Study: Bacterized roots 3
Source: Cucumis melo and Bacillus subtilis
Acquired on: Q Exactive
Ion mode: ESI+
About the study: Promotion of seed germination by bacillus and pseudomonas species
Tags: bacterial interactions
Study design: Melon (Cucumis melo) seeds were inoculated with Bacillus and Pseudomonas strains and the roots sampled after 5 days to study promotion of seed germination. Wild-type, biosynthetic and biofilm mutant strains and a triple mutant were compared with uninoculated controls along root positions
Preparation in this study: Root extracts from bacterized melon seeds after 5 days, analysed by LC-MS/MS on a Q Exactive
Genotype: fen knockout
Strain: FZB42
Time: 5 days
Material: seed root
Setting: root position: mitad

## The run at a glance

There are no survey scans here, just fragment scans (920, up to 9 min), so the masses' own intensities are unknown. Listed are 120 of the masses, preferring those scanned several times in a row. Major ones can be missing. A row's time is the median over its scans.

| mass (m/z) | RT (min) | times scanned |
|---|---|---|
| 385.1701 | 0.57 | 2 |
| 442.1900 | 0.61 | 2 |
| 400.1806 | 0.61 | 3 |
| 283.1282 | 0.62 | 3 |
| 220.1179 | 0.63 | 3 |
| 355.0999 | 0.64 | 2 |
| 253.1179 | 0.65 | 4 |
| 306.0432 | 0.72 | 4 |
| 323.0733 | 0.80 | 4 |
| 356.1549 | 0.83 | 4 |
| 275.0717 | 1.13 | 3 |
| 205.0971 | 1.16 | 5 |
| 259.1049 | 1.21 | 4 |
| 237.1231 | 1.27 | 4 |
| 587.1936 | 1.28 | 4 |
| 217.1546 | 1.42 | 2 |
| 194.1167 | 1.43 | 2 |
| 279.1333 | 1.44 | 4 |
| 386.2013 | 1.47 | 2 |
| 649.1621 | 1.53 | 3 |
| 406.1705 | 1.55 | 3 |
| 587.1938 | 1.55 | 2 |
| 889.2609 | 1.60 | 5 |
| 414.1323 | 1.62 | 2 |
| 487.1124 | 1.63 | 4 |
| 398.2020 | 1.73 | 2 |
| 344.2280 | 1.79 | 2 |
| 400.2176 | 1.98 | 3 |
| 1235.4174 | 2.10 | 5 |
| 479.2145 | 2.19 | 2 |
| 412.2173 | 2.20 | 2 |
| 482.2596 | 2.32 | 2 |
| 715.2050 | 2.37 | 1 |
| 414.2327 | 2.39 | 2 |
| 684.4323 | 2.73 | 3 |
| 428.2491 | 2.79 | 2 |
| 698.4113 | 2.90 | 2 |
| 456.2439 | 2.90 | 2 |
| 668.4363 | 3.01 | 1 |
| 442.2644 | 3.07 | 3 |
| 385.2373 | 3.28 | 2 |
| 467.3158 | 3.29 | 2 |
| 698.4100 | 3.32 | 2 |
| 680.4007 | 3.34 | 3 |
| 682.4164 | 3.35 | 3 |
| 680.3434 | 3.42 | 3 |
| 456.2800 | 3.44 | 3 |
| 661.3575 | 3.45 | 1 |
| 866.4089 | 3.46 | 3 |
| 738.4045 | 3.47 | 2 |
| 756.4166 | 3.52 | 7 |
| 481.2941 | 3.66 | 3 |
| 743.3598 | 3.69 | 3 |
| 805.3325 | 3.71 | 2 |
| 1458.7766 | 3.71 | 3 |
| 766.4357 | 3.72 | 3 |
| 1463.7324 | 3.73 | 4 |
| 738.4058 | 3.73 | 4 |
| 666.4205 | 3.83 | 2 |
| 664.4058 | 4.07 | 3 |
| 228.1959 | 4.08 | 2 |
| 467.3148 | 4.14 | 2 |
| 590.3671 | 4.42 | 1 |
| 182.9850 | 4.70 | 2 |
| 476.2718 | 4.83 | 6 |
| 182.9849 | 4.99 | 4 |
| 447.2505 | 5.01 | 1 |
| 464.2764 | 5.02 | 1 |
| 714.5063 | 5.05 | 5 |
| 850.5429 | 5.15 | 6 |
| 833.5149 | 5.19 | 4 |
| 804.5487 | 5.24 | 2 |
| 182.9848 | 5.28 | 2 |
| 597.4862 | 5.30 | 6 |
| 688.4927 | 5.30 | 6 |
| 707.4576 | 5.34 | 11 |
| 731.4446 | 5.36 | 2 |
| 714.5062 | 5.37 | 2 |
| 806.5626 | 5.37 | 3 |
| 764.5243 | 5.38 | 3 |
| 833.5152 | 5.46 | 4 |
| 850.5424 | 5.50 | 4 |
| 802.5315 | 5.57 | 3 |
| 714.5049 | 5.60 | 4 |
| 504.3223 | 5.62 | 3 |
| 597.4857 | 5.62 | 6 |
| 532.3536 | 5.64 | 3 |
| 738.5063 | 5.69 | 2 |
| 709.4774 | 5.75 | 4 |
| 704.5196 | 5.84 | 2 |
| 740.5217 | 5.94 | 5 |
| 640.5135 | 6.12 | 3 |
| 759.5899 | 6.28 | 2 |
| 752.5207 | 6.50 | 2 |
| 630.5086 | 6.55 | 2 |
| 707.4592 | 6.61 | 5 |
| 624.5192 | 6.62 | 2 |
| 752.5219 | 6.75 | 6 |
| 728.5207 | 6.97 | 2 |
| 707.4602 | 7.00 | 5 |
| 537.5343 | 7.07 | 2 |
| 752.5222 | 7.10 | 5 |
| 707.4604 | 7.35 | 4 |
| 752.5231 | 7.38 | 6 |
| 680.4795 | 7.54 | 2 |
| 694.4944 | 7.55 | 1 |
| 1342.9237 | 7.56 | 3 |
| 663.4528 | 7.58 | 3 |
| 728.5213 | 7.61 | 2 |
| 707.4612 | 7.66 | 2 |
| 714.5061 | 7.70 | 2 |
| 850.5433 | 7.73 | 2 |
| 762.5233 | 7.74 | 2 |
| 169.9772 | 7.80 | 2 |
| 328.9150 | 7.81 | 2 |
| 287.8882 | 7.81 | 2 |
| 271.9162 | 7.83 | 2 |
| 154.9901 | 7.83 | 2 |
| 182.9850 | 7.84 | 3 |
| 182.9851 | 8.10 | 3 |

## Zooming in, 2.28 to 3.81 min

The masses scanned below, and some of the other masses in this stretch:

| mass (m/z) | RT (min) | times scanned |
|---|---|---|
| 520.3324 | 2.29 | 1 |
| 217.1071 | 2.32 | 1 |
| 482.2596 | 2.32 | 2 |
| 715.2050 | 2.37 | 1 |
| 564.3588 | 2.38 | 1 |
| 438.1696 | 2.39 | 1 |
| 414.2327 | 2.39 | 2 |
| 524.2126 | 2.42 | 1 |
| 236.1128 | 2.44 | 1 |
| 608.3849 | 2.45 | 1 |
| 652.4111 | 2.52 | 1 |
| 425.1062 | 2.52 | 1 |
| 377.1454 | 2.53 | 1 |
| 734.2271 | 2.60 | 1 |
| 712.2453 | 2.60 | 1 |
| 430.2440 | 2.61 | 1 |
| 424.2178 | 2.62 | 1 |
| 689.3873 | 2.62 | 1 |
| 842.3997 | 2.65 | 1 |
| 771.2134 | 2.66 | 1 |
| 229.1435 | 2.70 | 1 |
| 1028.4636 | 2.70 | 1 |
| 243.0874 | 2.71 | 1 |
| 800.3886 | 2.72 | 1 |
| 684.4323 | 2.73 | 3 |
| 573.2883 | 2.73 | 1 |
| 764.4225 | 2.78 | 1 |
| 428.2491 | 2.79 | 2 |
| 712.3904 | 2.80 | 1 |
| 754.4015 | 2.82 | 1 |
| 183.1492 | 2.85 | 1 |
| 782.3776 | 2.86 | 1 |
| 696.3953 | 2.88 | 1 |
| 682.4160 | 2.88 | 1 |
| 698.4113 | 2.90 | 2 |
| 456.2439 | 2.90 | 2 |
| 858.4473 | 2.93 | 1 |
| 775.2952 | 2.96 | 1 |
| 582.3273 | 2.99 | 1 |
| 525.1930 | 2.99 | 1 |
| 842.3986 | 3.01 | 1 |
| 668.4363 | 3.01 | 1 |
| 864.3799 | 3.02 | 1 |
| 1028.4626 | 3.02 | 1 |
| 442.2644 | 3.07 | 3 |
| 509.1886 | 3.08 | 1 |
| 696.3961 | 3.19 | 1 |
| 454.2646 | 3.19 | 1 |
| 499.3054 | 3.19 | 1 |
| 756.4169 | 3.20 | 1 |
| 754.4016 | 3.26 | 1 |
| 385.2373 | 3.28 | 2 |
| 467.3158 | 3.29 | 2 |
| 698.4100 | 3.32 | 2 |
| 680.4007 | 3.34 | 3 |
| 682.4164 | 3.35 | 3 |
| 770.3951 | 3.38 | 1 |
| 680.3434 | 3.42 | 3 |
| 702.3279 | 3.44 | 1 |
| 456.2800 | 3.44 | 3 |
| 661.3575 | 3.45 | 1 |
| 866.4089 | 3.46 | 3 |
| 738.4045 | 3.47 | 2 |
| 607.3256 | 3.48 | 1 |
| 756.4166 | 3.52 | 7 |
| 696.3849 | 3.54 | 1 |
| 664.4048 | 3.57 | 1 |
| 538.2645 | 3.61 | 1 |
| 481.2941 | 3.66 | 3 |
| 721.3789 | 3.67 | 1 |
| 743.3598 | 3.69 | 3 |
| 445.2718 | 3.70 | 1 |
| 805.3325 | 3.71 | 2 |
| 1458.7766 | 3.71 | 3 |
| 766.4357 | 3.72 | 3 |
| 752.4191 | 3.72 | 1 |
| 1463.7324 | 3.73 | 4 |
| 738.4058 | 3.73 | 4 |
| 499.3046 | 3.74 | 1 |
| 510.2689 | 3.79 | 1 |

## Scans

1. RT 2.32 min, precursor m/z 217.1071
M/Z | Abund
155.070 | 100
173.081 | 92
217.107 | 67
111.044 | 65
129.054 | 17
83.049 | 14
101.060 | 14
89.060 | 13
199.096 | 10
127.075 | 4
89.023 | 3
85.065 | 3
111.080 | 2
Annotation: [M+H]+ of C10H16O5; best candidate, uncertain: Lactone G (AA-DEG), O=C1CCCCC(=O)OCCOCCO1. Estimated probability 0.62.
Fragment ions:
  217.107: C10H17O5+ precursor
  199.096: C10H15O4+ (loss of H2O)
  173.081: C8H13O4+ (loss of C2H4O)
  155.070: C8H11O3+ (loss of C2H6O2)
  129.054: C6H9O3+ (loss of C4H8O2)
  111.044: C6H7O2+
  101.060: C5H9O2+
  89.060: C4H9O2+
  83.049: C5H7O+
Structure candidates for C10H16O5 [M+H]+, most likely first:
  Lactone G (AA-DEG), O=C1CCCCC(=O)OCCOCCO1 (0.62)
  none of these (0.38)

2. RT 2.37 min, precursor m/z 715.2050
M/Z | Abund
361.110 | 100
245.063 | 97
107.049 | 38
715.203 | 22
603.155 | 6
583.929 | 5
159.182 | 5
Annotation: Low-mass fragments fit 107.049 C7H7O+. Tentative formulas, best first: C29H40NaO19+, score 0.43.

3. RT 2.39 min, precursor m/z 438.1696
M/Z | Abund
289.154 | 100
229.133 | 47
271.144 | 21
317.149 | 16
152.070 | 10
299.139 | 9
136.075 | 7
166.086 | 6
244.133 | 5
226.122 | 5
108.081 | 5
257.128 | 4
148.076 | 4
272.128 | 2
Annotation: Low-mass fragments fit 152.070 C8H10NO2+. Tentative formulas, best first: C20H28N3O6S+, score 0.15.

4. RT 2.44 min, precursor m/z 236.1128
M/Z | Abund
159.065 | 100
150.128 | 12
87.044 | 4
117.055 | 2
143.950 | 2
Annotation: [M+NH4]+ of C9H14O6; best candidate, uncertain: triacetin, CC(=O)OCC(COC(C)=O)OC(C)=O. Estimated probability 0.56.
Fragment ions:
  159.065: C7H11O4+ (loss of C2H7NO2)
Structure candidates for C9H14O6 [M+NH4]+, most likely first:
  triacetin, CC(=O)OCC(COC(C)=O)OC(C)=O (0.56)
  none of these (0.44)

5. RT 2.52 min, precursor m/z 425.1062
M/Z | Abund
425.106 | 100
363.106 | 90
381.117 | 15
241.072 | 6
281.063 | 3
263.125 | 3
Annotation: Losses from the precursor: CO2 to 381.117. Tentative formulas, best first: C13H22N4O10P+, score 0.36.

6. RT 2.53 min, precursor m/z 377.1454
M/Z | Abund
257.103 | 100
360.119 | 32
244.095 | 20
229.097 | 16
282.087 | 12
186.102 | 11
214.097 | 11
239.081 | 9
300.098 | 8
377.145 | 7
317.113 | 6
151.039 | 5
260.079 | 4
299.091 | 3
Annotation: [M+H]+ of C17H20N4O6, probably Riboflavin, Cc1cc2nc3c(=O)[nH]c(=O)nc-3n(CC(O)C(O)C(O)CO)c2cc1C. Estimated probability 0.82.
Fragment ions:
  377.145: C17H21N4O6+ precursor
  360.119: C17H18N3O6+ (loss of NH3)
  317.113: C16H17N2O5+ (loss of CH4N2O)
  300.098: C15H14N3O4+ (loss of C2H7NO2)
  282.087: C15H12N3O3+
  257.103: C13H13N4O2+ (*Cn1c2nc(=O)[nH]c(=O)c-2nc2cc(C)c(C)cc21)
  239.081: C14H11N2O2+
  229.097: C13H13N2O2+
  214.097: C12H12N3O+
  186.102: C11H12N3+
  151.039: C8H7O3+
Structure candidates for C17H20N4O6 [M+H]+, most likely first:
  Riboflavin, Cc1cc2nc3c(=O)[nH]c(=O)nc-3n(CC(O)C(O)C(O)CO)c2cc1C (0.82)
  none of these (0.18)

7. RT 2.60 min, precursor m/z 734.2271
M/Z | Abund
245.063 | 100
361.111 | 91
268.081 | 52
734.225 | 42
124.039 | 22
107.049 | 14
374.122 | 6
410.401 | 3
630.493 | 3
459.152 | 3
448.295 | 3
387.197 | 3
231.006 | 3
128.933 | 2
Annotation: Tentative formulas, best first: C32H41NNaO17+, score 0.56. If right, neutral C32H41NO17, [M+Na]+. If C32H41NNaO17+: peaks explained: 361.111 C13H22NaO10+, 268.081 C12H14NO6+, 245.063 C8H14NaO7+, 124.039 C6H6NO2+, 107.049 C7H7O+.

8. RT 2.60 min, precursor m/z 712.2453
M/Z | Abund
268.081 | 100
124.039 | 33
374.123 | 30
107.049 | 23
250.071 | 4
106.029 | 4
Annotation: Tentative formulas, best first: C32H42NO17+, score 0.67. If right, neutral C32H38O17, [M+NH4]+. If C32H42NO17+: fragment formulas: 374.123 C19H20NO7+, 268.081 C12H14NO6+, 250.071 C12H12NO5+, 107.049 C7H7O+.

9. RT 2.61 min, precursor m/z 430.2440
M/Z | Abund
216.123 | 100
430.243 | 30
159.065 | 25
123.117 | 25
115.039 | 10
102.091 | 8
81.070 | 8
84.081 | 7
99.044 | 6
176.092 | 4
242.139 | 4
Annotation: [M+H]+ of C21H35NO8, probably COC(=O)CCC(=O)OCCN1C(C)(C)CC(OC(=O)CCC(=O)OC)CC1(C)C. Estimated probability 0.78.
Fragment ions:
  430.243: C21H36NO8+ precursor
  216.123: C10H18NO4+
  176.092: C7H14NO4+
  159.065: C7H11O4+ (*CCOC(=O)CCC(=O)OC)
  123.117: C9H15+
  115.039: C5H7O3+ (*C(=O)CCC(=O)OC)
  102.091: C5H12NO+
  99.044: C5H7O2+
  84.081: C5H10N+ tetrahydropyridinium (piperidine type)
  81.070: C6H9+
Structure candidates for C21H35NO8 [M+H]+, most likely first:
  COC(=O)CCC(=O)OCCN1C(C)(C)CC(OC(=O)CCC(=O)OC)CC1(C)C (0.78)
  none of these (0.22)

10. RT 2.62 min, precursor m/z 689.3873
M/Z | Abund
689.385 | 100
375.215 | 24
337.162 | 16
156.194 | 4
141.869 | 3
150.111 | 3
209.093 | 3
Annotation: C36H58NaO11+; most likely C36H58O11 as [M+Na]+. No structure assigned. Estimated probability 0.73.
Fragment ions:
  689.385: C36H58NaO11+ precursor
  337.162: C16H26NaO6+
  209.093: C13H14NaO+

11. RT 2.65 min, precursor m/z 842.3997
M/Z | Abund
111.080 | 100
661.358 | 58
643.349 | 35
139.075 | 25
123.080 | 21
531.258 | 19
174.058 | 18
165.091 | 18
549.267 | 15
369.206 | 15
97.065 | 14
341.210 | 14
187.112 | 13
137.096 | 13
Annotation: Low-mass fragments fit 137.096 C9H13O+, 123.080 C8H11O+, 111.080 C7H11O+, 97.065 C6H9O+.

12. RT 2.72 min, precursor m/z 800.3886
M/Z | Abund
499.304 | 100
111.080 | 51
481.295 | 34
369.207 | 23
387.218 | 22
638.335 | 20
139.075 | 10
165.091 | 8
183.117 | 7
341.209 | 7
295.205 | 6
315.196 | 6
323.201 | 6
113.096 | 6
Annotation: C39H62NO14S+; most likely C39H61NO14S as [M+H]+. No structure assigned. Estimated probability 0.73.
Fragment ions:
  638.335: C33H52NO9S+
  499.304: C30H43O6+
  481.295: C30H41O5+
  369.207: C23H29O4+
  341.209: C22H29O3+
  323.201: C22H27O2+
  315.196: C20H27O3+
  295.205: C21H27O+
  183.117: C14H15+
  165.091: C10H13O2+
  139.075: C8H11O2+
  113.096: C7H13O+
  111.080: C7H11O+
Structure candidates for C39H61NO14S [M+H]+, most likely first:
  CC1(C)C(=O)C(OC2OC(CO)C(O)C(O)C2O)CC2C1=CCC1C2(C)C(=O)CC2(C)C(C(C)(O)C(=O)CC(SCC(N)C(=O)O)C(C)(C)O)C(O)CC12C (in silico) (0.14)
  none of these (0.86)

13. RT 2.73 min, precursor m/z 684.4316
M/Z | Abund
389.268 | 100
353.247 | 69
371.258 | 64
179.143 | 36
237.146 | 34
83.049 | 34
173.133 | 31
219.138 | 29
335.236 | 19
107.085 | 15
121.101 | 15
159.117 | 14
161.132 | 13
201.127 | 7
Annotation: C36H62NO11+; most likely C36H58O11 as [M+NH4]+. No structure assigned. Estimated probability 0.88.
Fragment ions:
  389.268: C24H37O4+
  371.258: C24H35O3+
  353.247: C24H33O2+
  335.236: C24H31O+
  219.138: C14H19O2+
  201.127: C14H17O+
  179.143: C12H19O+
  173.133: C13H17+
  161.132: C12H17+
  159.117: C12H15+
  121.101: C9H13+
  107.085: C8H11+
  83.049: C5H7O+

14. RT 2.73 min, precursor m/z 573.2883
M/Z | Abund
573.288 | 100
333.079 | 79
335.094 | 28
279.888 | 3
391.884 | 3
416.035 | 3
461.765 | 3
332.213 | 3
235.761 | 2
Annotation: C26H46NaO12+; most likely C26H46O12 as [M+Na]+. No structure assigned. Estimated probability 0.73.
Fragment ions:
  573.288: C26H46NaO12+ precursor
  335.094: C11H20NaO10+
  333.079: C11H18NaO10+

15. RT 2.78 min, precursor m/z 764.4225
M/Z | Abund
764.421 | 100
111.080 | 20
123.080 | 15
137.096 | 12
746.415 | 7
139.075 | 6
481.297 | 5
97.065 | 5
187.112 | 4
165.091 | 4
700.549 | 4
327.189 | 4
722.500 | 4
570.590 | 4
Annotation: Low-mass fragments fit 165.091 C10H13O2+, 137.096 C9H13O+, 111.080 C7H11O+, 97.065 C6H9O+.

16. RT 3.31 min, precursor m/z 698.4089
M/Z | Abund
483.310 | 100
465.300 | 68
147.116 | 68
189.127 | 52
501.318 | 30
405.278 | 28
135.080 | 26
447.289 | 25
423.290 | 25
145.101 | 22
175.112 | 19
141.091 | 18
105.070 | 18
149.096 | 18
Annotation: The ion is C36H60NO12+.

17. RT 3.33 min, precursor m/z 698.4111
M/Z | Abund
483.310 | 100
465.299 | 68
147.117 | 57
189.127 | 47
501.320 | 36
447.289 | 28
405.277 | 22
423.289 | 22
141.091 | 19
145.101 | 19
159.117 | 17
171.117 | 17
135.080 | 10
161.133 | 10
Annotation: The ion is C36H60NO12+.

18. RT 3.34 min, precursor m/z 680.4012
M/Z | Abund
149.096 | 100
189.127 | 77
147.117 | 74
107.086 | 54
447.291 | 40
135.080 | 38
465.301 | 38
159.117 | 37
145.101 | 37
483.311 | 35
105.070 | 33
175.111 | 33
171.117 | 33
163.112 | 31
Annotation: C36H58NO11+; most likely C36H54O11 as [M+NH4]+. No structure assigned. Estimated probability 0.79.
Fragment ions:
  483.311: C30H43O5+
  189.127: C13H17O+
  175.111: C12H15O+
  171.117: C13H15+
  163.112: C11H15O+
  159.117: C12H15+
  149.096: C10H13O+
  147.117: C11H15+
  145.101: C11H13+
  135.080: C9H11O+
  107.086: C8H11+
  105.070: C8H9+

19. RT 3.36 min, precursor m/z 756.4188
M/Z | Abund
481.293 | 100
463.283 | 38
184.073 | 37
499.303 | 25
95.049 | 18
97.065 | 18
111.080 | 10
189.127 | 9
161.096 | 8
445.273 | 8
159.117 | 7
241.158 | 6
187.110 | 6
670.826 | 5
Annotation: Low-mass fragments fit 159.117 C12H15+, 111.080 C7H11O+, 97.065 C6H9O+, 95.049 C6H7O+. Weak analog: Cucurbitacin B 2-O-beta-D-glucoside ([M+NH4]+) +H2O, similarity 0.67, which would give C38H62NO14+.

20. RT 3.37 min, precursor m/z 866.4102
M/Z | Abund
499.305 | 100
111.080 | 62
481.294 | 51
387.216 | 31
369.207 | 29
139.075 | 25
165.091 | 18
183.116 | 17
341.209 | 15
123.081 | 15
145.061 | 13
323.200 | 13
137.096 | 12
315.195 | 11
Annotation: Ion formula probably C42H64N3O14S+. Estimated probability 0.61.
Fragment ions:
  341.209: C14H33N2O5S+
  315.195: C20H27O3+
  183.116: C14H15+
  165.091: C10H13O2+
  145.061: C5H9N2O3+
  139.075: C8H11O2+
  137.096: C9H13O+
  123.081: C8H11O+
  111.080: C7H11O+
Structure candidates for C42H63N3O14S [M+H]+, most likely first:
  CC(=O)OC(C)(C)C(CC(=O)C(C)(O)C1C(O)CC2(C)C3CC=C4C(CC(O)C(=O)C4(C)C)C3(C)C(=O)CC12C)SCC(NC(=O)CCC(N)C(=O)O)C(=O)NCC(=O)O (in silico) (0.15)
  none of these (0.85)

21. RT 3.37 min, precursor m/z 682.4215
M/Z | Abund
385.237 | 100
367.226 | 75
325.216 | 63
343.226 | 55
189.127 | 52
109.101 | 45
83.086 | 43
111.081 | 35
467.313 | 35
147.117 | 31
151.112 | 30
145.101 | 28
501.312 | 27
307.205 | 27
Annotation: Low-mass fragments fit 151.112 C10H15O+, 147.117 C11H15+, 145.101 C11H13+, 111.081 C7H11O+, 109.101 C8H13+, 83.086 C6H11+. Tentative formulas, best first: C40H61NO6P+, score 0.11.

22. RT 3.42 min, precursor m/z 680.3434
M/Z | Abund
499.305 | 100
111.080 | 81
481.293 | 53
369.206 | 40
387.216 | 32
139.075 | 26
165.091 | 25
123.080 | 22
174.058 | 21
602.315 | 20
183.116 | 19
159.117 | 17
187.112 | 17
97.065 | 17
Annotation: Low-mass fragments fit 159.117 C12H15+, 123.080 C8H11O+, 111.080 C7H11O+, 97.065 C6H9O+.

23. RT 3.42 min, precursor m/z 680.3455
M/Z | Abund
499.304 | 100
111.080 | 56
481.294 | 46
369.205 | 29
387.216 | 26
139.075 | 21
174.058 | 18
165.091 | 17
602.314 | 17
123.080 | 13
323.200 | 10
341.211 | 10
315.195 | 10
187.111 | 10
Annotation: Low-mass fragments fit 123.080 C8H11O+, 111.080 C7H11O+. Tentative formulas, best first: C35H54NO10S+, score 0.10.

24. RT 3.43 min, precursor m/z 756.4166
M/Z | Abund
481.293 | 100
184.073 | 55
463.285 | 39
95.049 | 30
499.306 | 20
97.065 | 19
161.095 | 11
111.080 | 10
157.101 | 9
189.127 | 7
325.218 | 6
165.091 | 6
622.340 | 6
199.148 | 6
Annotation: Low-mass fragments fit 157.101 C12H13+, 111.080 C7H11O+, 97.065 C6H9O+, 95.049 C6H7O+.

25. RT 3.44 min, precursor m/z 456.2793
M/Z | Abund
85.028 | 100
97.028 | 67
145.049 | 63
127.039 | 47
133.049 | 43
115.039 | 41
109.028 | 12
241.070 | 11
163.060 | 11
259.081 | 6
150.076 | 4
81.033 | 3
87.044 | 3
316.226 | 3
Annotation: Tentatively CCCCCCCCOC1OC(COC2OC(C)C(O)C(O)C2O)C(O)C(O)C1O or a related isomer (C20H38O10, [M+NH4]+). Estimated probability 0.52.
Fragment ions:
  241.070: C11H13O6+
  163.060: C6H11O5+
  145.049: C6H9O4+
  133.049: C5H9O4+
  127.039: C6H7O3+
  115.039: C5H7O3+
  109.028: C6H5O2+
  97.028: C5H5O2+
  85.028: C4H5O2+

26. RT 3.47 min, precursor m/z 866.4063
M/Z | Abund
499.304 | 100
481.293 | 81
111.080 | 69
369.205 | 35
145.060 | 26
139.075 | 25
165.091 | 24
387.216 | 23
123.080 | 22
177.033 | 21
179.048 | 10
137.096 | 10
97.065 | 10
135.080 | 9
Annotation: Ion formula probably C42H64N3O14S+. Estimated probability 0.61.
Fragment ions:
  179.048: C5H11N2O3S+
  165.091: C10H13O2+
  145.060: C5H9N2O3+
  139.075: C8H11O2+
  137.096: C9H13O+
  135.080: C9H11O+
  123.080: C8H11O+
  111.080: C7H11O+
  97.065: C6H9O+
Structure candidates for C42H63N3O14S [M+H]+, most likely first:
  CC(=O)OC(C)(C)C(CC(=O)C(C)(O)C1C(O)CC2(C)C3CC=C4C(CC(O)C(=O)C4(C)C)C3(C)C(=O)CC12C)SCC(NC(=O)CCC(N)C(=O)O)C(=O)NCC(=O)O (in silico) (0.15)
  none of these (0.85)

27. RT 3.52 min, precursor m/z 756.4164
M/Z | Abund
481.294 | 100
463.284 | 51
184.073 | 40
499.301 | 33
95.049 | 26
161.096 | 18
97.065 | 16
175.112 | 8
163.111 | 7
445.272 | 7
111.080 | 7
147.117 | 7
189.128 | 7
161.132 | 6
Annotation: Low-mass fragments fit 161.132 C12H17+, 147.117 C11H15+, 97.065 C6H9O+, 95.049 C6H7O+.

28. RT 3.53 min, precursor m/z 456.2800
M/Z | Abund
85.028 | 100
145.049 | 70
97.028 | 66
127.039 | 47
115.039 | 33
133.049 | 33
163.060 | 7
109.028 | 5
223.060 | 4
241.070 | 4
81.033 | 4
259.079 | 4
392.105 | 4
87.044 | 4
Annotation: Tentatively CCCCCCCCOC1OC(COC2OC(C)C(O)C(O)C2O)C(O)C(O)C1O or a related isomer (C20H38O10, [M+NH4]+). Estimated probability 0.52. Likely class: Fatty Acyls.
Fragment ions:
  241.070: C11H13O6+
  223.060: C11H11O5+
  163.060: C6H11O5+
  145.049: C6H9O4+
  133.049: C5H9O4+
  127.039: C6H7O3+
  115.039: C5H7O3+
  109.028: C6H5O2+
  97.028: C5H5O2+
  85.028: C4H5O2+

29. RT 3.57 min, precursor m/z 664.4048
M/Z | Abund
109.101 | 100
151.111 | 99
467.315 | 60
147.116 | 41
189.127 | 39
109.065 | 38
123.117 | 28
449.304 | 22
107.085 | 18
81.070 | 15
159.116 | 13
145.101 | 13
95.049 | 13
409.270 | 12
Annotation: C36H58NO10+; most likely C36H54O10 as [M+NH4]+. No structure assigned. Estimated probability 0.88.
Fragment ions:
  467.315: C30H43O4+
  189.127: C13H17O+
  159.116: C12H15+
  151.111: C10H15O+
  147.116: C11H15+
  145.101: C11H13+
  123.117: C9H15+
  109.101: C8H13+
  109.065: C7H9O+
  107.085: C8H11+
  95.049: C6H7O+
  81.070: C6H9+

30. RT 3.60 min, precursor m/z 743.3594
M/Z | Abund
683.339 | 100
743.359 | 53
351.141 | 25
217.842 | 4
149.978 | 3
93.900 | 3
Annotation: [M+Na]+ of C38H56O13; probably Cucurbitacin B 2-O-beta-D-glucoside, CC(=O)OC(C)(C)C=CC(=O)C(C)(O)C1C(O)CC2(C)C3CC=C4C(CC(OC5OC(CO)C(O)C(O)C5O)C(=O)C4(C)C)C3(C)C(=O)CC12C or a near isomer. Estimated probability 0.73.
Fragment ions:
  743.359: C38H56NaO13+ precursor
  683.339: C36H52NaO11+ (loss of C2H4O2)
  351.141: C16H24NaO7+
Structure candidates for C38H56O13 [M+Na]+, most likely first:
  Cucurbitacin B 2-O-beta-D-glucoside, CC(=O)OC(C)(C)C=CC(=O)C(C)(O)C1C(O)CC2(C)C3CC=C4C(CC(OC5OC(CO)C(O)C(O)C5O)C(=O)C4(C)C)C3(C)C(=O)CC12C (0.20)
  CC(=O)OC(C)(C)C=CC(=O)C(C)(O)C1C(OC2OC(CO)C(O)C(O)C2O)CC2(C)C3CC=C4C(CC(O)C(=O)C4(C)C)C3(C)C(=O)CC12C (0.03)
  none of these (0.77)

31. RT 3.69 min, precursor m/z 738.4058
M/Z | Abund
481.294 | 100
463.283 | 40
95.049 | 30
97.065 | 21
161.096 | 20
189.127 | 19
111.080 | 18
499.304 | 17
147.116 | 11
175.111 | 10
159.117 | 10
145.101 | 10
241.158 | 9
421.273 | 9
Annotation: Appears at about the same time as scan 30, and together they fit one molecule, C38H56O13, as [M+Na]+ there and [M+NH4]+ here. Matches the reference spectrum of Cucurbitacin B 2-O-beta-D-glucoside. Formula C38H56O13, ion [M+NH4]+, structure CC(=O)OC(C)(C)C=CC(=O)C(C)(O)C1C(O)CC2(C)C3CC=C4C(CC(OC5OC(CO)C(O)C(O)C5O)C(=O)C4(C)C)C3(C)C(=O)CC12C. Regioisomers cannot be ruled out by MS2.
Fragment ions:
  481.294: C30H41O5+
  421.273: C28H37O3+
  241.158: C17H21O+
  189.127: C13H17O+
  175.111: C12H15O+
  161.096: C11H13O+
  159.117: C12H15+
  147.116: C11H15+
  145.101: C11H13+
  111.080: C7H11O+
  97.065: C6H9O+
  95.049: C6H7O+

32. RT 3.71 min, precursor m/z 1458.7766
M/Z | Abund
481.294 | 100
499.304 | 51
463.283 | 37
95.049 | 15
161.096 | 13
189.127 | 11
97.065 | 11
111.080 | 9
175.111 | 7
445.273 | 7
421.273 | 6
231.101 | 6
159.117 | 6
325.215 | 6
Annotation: Tentatively Cucurbitacin B 2-O-beta-D-glucoside, CC(=O)OC(C)(C)C=CC(=O)C(C)(O)C1C(O)CC2(C)C3CC=C4C(CC(OC5OC(CO)C(O)C(O)C5O)C(=O)C4(C)C)C3(C)C(=O)CC12C or a related isomer (C38H56O13, [2M+NH4]+). This ion alone may not settle the call. Estimated probability 0.69.
Fragment ions:
  499.304: C30H43O6+
  481.294: C30H41O5+
  463.283: C30H39O4+
  445.273: C30H37O3+
  421.273: C28H37O3+
  325.215: C22H29O2+
  231.101: C14H15O3+
  189.127: C13H17O+
  175.111: C12H15O+
  161.096: C11H13O+
  159.117: C12H15+
  111.080: C7H11O+
  97.065: C6H9O+
  95.049: C6H7O+

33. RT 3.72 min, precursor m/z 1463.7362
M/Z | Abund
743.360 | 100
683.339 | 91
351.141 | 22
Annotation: Appears at about the same time as scan 30, and together they fit one molecule, C38H56O13, as [M+Na]+ there and [2M+Na]+ here. That would make the ion C76H112NaO26+.

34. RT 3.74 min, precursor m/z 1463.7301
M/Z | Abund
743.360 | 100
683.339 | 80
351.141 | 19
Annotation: Comes out with scan 30, and the two masses fit one molecule, C38H56O13, as [M+Na]+ there and [2M+Na]+ here. So this ion is probably C76H112NaO26+.

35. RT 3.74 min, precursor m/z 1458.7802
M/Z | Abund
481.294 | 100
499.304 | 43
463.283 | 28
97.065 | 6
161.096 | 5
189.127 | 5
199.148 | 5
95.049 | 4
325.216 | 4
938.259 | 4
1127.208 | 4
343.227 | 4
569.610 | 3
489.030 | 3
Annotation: [2M+NH4]+ of C38H56O13; probably Cucurbitacin B 2-O-beta-D-glucoside, CC(=O)OC(C)(C)C=CC(=O)C(C)(O)C1C(O)CC2(C)C3CC=C4C(CC(OC5OC(CO)C(O)C(O)C5O)C(=O)C4(C)C)C3(C)C(=O)CC12C or a near isomer. Estimated probability 0.72. Likely class: Steroids and steroid derivatives. This ion alone may not settle the call.
Fragment ions:
  499.304: C30H43O6+
  481.294: C30H41O5+
  463.283: C30H39O4+
  325.216: C22H29O2+
  199.148: C15H19+
  189.127: C13H17O+
  161.096: C11H13O+
  97.065: C6H9O+
  95.049: C6H7O+

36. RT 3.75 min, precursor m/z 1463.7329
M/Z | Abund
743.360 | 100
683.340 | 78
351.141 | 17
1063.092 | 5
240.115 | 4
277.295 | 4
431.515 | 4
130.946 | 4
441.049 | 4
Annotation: Appears at about the same time as scan 30, and the two masses fit one molecule, C38H56O13, as [M+Na]+ there and [2M+Na]+ here. That would make the ion C76H112NaO26+.

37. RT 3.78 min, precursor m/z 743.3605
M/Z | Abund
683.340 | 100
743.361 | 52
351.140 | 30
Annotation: [M+Na]+ of C38H56O13; probably Cucurbitacin B 2-O-beta-D-glucoside, CC(=O)OC(C)(C)C=CC(=O)C(C)(O)C1C(O)CC2(C)C3CC=C4C(CC(OC5OC(CO)C(O)C(O)C5O)C(=O)C4(C)C)C3(C)C(=O)CC12C or a near isomer. Estimated probability 0.79.
Fragment ions:
  743.361: C38H56NaO13+ precursor
  683.340: C36H52NaO11+ (loss of C2H4O2)
  351.140: C16H24NaO7+
Structure candidates for C38H56O13 [M+Na]+, most likely first:
  Cucurbitacin B 2-O-beta-D-glucoside, CC(=O)OC(C)(C)C=CC(=O)C(C)(O)C1C(O)CC2(C)C3CC=C4C(CC(OC5OC(CO)C(O)C(O)C5O)C(=O)C4(C)C)C3(C)C(=O)CC12C (0.16)
  CC(=O)OC1CC2(C)C3CC=C4C(CC(OC5OC(CO)C(O)C(O)C5O)C(=O)C4(C)C)C3(C)C(=O)CC2(C)C1C(C)(O)C(=O)C=CC(C)(C)O (in silico) (0.03)
  none of these (0.81)

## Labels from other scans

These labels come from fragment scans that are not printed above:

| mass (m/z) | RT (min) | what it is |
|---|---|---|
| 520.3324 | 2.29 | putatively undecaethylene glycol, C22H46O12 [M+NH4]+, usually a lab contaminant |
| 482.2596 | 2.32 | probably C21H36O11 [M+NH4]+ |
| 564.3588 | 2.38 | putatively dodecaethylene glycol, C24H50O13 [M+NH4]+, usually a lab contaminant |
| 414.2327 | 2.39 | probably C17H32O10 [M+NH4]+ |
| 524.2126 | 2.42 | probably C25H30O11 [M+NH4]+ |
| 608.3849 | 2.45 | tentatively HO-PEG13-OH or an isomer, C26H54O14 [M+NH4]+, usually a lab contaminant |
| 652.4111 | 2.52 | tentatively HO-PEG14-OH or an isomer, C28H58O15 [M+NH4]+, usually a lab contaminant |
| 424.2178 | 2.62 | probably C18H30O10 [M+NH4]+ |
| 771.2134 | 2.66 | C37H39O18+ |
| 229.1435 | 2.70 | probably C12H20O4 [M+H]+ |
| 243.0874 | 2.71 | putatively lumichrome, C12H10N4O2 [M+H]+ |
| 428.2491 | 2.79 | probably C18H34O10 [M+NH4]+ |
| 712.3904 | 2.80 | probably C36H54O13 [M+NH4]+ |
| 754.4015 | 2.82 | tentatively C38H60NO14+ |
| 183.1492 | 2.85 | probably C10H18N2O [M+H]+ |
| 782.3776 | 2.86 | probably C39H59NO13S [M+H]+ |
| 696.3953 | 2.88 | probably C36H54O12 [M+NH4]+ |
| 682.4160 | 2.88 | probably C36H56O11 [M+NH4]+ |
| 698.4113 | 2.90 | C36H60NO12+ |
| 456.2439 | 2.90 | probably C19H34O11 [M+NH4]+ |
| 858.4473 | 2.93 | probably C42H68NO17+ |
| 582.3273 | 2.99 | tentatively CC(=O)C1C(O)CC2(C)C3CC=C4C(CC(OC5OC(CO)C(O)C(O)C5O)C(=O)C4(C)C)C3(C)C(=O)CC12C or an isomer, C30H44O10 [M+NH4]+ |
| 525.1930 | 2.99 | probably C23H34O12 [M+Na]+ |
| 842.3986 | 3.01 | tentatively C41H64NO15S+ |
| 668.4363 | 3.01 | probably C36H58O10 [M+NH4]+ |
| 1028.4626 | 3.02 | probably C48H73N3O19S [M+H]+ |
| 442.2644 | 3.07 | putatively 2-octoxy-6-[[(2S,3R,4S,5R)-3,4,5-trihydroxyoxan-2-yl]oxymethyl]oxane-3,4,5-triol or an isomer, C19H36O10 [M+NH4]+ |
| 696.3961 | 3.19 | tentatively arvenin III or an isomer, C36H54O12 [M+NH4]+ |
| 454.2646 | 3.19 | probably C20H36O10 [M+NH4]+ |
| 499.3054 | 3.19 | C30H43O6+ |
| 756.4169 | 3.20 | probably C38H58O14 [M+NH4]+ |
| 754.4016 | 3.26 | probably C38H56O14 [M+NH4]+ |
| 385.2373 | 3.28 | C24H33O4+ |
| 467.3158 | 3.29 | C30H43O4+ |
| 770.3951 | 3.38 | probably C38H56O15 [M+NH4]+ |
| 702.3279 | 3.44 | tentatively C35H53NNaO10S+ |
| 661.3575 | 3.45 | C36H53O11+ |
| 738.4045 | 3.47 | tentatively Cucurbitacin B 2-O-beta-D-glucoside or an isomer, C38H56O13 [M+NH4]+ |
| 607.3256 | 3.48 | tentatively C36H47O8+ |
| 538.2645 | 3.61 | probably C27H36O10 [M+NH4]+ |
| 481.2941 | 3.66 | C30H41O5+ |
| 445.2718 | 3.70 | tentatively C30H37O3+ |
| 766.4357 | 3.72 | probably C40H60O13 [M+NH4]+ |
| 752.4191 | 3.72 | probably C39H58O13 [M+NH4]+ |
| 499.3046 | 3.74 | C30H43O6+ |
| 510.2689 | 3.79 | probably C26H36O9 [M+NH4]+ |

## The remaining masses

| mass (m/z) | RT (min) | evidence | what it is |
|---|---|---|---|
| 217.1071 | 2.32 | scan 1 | tentatively Lactone G (AA-DEG), C10H16O5 [M+H]+, usually a lab contaminant |
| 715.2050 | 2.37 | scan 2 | unknown |
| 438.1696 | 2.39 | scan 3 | unknown |
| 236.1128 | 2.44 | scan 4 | tentatively triacetin, C9H14O6 [M+NH4]+ |
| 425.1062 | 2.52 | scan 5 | unknown |
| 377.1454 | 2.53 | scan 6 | likely Riboflavin, C17H20N4O6 [M+H]+ |
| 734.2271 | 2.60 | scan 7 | unknown |
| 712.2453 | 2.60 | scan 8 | unknown |
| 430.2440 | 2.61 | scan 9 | likely COC(=O)CCC(=O)OCCN1C(C)(C)CC(OC(=O)CCC(=O)OC)CC1(C)C, C21H35NO8 [M+H]+, usually a lab contaminant |
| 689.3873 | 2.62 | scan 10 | probably C36H58O11 [M+Na]+ |
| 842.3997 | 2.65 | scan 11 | unknown |
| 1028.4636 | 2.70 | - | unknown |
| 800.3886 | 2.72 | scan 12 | probably C39H61NO14S [M+H]+ |
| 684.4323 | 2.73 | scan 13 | probably C36H58O11 [M+NH4]+ |
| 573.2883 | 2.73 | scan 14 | probably C26H46O12 [M+Na]+ |
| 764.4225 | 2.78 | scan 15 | unknown |
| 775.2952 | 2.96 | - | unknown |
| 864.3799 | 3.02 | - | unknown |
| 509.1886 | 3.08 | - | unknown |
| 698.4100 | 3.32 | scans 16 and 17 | probably C36H60NO12+ |
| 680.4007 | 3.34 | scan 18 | probably C36H54O11 [M+NH4]+ |
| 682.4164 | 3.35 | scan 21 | unknown |
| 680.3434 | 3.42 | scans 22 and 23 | unknown |
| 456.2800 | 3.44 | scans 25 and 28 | tentatively CCCCCCCCOC1OC(COC2OC(C)C(O)C(O)C2O)C(O)C(O)C1O or an isomer, C20H38O10 [M+NH4]+ |
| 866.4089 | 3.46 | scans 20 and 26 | tentatively C42H64N3O14S+ |
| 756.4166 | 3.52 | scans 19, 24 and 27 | unknown |
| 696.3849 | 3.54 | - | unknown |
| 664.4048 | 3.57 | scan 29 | probably C36H54O10 [M+NH4]+ |
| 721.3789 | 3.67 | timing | probably [M+H]+ of the molecule that gives 738.4058 (putatively Cucurbitacin B 2-O-beta-D-glucoside or an isomer) |
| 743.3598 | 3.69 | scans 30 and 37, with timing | probably [M+Na]+ of the molecule that gives 738.4058 (putatively Cucurbitacin B 2-O-beta-D-glucoside or an isomer) |
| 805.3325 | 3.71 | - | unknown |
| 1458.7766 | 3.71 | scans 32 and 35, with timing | probably [2M+NH4]+ of the molecule that gives 738.4058 (putatively Cucurbitacin B 2-O-beta-D-glucoside or an isomer) |
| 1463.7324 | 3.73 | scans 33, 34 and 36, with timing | probably [2M+Na]+ of the molecule that gives 738.4058 (putatively Cucurbitacin B 2-O-beta-D-glucoside or an isomer) |
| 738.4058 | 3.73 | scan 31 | putatively Cucurbitacin B 2-O-beta-D-glucoside or an isomer, C38H56O13 [M+NH4]+ |

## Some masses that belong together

- At 3.73 min, 5 masses probably come from one molecule, putatively Cucurbitacin B 2-O-beta-D-glucoside or an isomer (C38H56O13): 738.4058 [M+NH4]+, 721.3789 [M+H]+, 743.3598 [M+Na]+, 1463.7324 [2M+Na]+ and 1458.7766 [2M+NH4]+.